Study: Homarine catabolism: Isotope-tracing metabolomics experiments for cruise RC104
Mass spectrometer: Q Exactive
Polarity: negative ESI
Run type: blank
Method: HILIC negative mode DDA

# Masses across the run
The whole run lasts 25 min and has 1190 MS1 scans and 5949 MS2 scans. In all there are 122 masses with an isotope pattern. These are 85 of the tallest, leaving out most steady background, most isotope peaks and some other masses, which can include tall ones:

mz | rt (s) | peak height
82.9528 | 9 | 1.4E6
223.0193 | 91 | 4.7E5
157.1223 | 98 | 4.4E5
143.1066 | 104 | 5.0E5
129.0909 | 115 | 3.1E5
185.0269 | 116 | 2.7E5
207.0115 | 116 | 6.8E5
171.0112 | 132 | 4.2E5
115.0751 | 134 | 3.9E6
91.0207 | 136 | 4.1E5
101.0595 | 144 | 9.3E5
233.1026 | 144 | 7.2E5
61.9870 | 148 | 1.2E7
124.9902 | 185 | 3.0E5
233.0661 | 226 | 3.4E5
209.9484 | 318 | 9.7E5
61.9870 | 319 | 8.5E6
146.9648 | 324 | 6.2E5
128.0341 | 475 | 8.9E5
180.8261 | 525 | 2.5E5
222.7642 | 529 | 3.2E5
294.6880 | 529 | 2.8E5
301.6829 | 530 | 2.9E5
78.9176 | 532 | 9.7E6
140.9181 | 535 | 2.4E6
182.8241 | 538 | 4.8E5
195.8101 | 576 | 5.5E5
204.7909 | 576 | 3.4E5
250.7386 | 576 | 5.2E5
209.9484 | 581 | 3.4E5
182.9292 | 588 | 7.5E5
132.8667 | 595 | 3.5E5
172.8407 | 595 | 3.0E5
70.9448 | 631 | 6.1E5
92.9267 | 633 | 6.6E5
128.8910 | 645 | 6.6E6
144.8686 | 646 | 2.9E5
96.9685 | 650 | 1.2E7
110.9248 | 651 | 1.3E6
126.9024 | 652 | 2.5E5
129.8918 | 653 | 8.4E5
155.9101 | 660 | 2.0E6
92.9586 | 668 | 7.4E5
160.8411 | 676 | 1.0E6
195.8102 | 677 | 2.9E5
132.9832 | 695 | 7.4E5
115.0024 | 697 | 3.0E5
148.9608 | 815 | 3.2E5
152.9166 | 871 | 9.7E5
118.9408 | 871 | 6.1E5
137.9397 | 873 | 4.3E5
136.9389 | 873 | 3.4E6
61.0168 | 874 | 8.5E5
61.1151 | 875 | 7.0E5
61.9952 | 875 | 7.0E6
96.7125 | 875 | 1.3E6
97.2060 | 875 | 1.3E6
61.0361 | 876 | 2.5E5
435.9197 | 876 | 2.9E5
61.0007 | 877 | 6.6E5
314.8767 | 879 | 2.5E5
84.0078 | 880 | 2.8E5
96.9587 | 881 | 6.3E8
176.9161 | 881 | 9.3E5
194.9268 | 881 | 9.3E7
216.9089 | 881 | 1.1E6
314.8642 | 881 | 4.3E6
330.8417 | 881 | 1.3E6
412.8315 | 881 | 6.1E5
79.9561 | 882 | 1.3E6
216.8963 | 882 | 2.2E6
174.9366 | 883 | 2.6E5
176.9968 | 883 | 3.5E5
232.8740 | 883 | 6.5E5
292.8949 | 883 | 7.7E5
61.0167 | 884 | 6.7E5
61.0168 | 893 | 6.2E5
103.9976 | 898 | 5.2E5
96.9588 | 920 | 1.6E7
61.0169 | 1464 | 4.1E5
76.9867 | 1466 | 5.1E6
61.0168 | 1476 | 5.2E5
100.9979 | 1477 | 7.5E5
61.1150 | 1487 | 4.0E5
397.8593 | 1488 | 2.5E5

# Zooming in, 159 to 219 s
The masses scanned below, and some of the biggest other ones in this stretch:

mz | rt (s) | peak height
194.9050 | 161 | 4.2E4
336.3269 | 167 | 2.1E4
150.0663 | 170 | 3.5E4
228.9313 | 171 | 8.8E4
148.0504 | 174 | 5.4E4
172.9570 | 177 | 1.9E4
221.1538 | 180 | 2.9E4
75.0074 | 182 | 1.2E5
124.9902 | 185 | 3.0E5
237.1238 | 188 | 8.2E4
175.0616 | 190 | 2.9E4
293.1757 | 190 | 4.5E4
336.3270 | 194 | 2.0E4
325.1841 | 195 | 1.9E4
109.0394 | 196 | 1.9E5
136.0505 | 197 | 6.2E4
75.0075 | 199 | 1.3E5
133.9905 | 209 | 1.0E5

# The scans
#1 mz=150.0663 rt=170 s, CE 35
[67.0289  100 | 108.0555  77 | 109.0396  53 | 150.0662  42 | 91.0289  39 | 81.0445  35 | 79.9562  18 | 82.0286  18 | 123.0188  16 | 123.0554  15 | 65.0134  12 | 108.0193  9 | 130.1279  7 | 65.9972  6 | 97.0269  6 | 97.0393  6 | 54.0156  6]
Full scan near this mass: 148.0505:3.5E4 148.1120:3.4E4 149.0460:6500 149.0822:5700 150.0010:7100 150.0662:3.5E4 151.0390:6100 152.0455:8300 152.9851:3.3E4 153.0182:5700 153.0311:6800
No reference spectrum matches. No formula scored well. Neutral losses: HCN to 123.0554, C2H2O to 108.0555.

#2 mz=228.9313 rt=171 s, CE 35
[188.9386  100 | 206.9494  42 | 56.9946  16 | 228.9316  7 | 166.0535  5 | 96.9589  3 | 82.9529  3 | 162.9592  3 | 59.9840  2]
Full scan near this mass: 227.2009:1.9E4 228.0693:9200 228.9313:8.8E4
Reads as inorganic or metal-containing ion. Confidence 0.80.

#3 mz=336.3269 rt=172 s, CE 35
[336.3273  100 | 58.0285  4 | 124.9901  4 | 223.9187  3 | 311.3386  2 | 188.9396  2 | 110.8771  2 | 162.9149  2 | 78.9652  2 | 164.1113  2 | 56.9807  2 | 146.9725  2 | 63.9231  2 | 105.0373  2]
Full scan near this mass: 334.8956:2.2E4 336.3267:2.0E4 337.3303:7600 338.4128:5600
Tentative composition C22H42NO-. A better scan would help confirm this.

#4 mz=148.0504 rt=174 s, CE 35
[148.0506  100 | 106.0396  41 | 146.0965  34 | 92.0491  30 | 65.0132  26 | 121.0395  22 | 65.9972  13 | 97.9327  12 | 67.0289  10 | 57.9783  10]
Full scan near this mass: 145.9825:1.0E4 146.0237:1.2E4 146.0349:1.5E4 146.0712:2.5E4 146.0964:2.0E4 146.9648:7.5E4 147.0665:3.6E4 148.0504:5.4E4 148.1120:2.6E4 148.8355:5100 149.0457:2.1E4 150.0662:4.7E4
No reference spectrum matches. No formula scored well. Neutral losses: HCN to 121.0395, C2H2O to 106.0396.

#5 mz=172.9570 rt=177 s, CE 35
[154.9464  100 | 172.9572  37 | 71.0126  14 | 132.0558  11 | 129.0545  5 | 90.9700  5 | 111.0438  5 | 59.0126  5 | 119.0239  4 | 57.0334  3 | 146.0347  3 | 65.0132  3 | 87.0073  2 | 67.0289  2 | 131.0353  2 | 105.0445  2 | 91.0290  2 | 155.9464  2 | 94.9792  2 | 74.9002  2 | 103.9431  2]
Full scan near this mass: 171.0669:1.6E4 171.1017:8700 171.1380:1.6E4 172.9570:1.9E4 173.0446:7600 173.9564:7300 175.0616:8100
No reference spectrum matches. Ranked ion formulas (unconfirmed): C7H3Cl2O-, score 0.12. Neutral losses: H2O to 154.9464.

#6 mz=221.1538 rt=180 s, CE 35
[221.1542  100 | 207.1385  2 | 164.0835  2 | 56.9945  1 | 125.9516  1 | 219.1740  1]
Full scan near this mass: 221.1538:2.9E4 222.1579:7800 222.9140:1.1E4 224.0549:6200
Composition C14H21O2-; not identified further. A better scan would help confirm this.

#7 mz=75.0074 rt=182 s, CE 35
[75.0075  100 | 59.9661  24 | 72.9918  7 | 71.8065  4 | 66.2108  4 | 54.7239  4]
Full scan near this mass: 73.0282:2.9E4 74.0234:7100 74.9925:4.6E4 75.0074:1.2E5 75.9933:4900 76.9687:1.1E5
Reads as inorganic or metal-containing ion. A better scan would help confirm this. Confidence 0.78.

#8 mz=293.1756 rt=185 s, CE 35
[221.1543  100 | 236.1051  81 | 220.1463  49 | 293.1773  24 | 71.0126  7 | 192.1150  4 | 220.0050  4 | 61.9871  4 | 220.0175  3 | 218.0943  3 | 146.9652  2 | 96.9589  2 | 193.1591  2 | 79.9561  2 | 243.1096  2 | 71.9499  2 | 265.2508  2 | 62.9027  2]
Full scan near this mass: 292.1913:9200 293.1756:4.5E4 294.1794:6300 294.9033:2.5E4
Composition C17H25O4-; not identified further. A better scan would help confirm this.

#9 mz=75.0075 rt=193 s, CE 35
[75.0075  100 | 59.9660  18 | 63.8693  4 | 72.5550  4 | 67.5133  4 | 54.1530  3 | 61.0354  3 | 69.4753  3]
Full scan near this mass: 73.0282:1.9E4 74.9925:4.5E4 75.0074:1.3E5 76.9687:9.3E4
Reads as inorganic or metal-containing ion. A better scan would help confirm this. Confidence 0.78.

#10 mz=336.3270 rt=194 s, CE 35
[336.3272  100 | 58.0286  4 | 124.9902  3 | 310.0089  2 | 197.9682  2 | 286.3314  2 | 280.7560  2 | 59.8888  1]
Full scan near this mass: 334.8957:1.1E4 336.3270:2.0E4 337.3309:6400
Tentative composition C22H42NO-. A better scan would help confirm this.

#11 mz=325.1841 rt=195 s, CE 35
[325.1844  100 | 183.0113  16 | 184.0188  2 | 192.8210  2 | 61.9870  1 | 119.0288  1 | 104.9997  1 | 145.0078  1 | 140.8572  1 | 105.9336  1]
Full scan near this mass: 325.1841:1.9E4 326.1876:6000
Composition C18H29O3S-; not identified further. A better scan would help confirm this.

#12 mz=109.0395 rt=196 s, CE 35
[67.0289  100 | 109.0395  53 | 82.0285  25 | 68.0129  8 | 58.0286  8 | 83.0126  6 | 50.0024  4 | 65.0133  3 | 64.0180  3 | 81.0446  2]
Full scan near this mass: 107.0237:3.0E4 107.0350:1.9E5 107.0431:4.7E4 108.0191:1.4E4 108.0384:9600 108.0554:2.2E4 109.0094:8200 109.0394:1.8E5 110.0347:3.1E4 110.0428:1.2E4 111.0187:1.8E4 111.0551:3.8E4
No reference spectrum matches. No formula scored well. Neutral losses: HCN to 82.0285, C2H2O to 67.0289.

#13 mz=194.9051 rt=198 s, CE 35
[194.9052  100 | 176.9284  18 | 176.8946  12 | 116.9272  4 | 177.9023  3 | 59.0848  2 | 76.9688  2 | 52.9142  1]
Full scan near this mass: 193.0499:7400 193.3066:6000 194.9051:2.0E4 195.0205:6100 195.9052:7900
Reads as inorganic or metal-containing ion. Confidence 0.80.

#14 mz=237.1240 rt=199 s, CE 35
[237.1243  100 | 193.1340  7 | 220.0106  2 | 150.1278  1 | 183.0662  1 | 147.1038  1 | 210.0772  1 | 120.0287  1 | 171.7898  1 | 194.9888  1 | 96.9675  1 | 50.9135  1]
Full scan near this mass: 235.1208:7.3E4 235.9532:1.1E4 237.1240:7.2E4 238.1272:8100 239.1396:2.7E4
Composition C12H17N2O3-; not identified further. A better scan would help confirm this.

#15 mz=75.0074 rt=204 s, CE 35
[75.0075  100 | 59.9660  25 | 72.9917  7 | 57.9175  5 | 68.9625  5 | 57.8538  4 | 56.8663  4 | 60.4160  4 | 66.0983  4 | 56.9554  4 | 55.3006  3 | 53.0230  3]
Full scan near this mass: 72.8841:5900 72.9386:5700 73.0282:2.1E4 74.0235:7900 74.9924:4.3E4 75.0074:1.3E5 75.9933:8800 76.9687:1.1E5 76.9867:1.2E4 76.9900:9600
Reads as inorganic or metal-containing ion. Confidence 0.65.

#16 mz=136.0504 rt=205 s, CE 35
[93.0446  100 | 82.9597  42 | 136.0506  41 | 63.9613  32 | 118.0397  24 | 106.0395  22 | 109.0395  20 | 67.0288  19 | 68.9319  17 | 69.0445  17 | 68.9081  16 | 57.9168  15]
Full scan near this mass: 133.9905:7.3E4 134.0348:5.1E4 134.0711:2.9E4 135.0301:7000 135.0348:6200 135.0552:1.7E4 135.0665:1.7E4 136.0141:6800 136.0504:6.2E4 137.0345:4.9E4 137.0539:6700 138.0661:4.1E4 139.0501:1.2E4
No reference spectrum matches. No formula scored well. Neutral losses: H2O to 118.0397, HCN to 109.0395, CH2O to 106.0395, HNCO to 93.0446.

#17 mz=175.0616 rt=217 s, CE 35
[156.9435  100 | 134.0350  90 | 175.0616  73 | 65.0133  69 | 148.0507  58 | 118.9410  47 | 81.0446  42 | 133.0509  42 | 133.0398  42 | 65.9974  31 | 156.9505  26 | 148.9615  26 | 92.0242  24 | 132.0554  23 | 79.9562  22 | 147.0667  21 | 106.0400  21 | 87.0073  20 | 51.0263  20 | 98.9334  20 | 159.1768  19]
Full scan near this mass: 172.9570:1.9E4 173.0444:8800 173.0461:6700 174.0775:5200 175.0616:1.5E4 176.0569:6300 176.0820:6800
Tentative composition C7H11O5-. This ion alone may not settle the call. Much of the strong signal is not assigned to this ion.

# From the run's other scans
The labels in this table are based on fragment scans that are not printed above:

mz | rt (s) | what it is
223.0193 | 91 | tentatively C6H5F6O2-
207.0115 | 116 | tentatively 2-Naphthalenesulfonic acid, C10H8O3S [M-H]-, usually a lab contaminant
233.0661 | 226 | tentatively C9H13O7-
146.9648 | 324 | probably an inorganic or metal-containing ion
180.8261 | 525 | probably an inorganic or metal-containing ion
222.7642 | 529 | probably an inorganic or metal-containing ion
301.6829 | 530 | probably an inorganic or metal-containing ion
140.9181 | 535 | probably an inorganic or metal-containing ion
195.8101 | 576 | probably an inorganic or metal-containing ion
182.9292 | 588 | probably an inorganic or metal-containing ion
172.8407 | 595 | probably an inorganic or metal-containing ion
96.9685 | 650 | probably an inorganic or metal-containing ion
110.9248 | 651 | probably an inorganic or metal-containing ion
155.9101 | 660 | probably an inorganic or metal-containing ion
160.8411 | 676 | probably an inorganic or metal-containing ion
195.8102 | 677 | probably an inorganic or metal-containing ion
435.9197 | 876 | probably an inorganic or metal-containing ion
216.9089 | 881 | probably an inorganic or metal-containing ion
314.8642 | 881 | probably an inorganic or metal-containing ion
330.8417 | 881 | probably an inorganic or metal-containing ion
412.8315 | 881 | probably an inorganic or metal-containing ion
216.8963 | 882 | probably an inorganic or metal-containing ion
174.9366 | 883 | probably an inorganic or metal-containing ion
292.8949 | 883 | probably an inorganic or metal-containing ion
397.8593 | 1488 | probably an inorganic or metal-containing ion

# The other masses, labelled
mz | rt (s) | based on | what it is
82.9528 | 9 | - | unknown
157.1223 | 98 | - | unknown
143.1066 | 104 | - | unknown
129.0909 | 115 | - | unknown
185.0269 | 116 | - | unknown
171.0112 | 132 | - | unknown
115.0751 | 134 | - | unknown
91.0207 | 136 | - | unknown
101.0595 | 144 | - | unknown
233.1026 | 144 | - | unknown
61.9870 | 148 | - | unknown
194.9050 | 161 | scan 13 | probably an inorganic or metal-containing ion
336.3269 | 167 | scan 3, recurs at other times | tentatively C22H42NO- (perhaps background, or a peak's tail)
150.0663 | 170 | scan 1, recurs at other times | unknown (perhaps background, or a peak's tail)
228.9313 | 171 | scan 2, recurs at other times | probably an inorganic or metal-containing ion (perhaps background, or a peak's tail)
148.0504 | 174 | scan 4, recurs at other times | unknown (perhaps background, or a peak's tail)
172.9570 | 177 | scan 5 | unknown
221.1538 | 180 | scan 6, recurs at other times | probably C14H21O2- (perhaps background, or a peak's tail)
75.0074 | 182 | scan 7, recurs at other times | probably an inorganic or metal-containing ion (perhaps background, or a peak's tail)
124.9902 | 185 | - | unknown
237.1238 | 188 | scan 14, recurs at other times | probably C12H17N2O3- (perhaps background, or a peak's tail)
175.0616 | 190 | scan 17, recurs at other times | tentatively C7H11O5- (the spectrum may be mixed) (perhaps background, or a peak's tail)
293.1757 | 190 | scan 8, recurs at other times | probably C17H25O4- (perhaps background, or a peak's tail)
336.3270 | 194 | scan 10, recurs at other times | tentatively C22H42NO- (perhaps background, or a peak's tail)
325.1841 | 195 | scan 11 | probably C18H29O3S-
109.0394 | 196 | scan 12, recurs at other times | unknown (perhaps background, or a peak's tail)
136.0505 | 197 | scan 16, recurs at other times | unknown (perhaps background, or a peak's tail)
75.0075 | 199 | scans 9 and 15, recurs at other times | probably an inorganic or metal-containing ion (perhaps background, or a peak's tail)
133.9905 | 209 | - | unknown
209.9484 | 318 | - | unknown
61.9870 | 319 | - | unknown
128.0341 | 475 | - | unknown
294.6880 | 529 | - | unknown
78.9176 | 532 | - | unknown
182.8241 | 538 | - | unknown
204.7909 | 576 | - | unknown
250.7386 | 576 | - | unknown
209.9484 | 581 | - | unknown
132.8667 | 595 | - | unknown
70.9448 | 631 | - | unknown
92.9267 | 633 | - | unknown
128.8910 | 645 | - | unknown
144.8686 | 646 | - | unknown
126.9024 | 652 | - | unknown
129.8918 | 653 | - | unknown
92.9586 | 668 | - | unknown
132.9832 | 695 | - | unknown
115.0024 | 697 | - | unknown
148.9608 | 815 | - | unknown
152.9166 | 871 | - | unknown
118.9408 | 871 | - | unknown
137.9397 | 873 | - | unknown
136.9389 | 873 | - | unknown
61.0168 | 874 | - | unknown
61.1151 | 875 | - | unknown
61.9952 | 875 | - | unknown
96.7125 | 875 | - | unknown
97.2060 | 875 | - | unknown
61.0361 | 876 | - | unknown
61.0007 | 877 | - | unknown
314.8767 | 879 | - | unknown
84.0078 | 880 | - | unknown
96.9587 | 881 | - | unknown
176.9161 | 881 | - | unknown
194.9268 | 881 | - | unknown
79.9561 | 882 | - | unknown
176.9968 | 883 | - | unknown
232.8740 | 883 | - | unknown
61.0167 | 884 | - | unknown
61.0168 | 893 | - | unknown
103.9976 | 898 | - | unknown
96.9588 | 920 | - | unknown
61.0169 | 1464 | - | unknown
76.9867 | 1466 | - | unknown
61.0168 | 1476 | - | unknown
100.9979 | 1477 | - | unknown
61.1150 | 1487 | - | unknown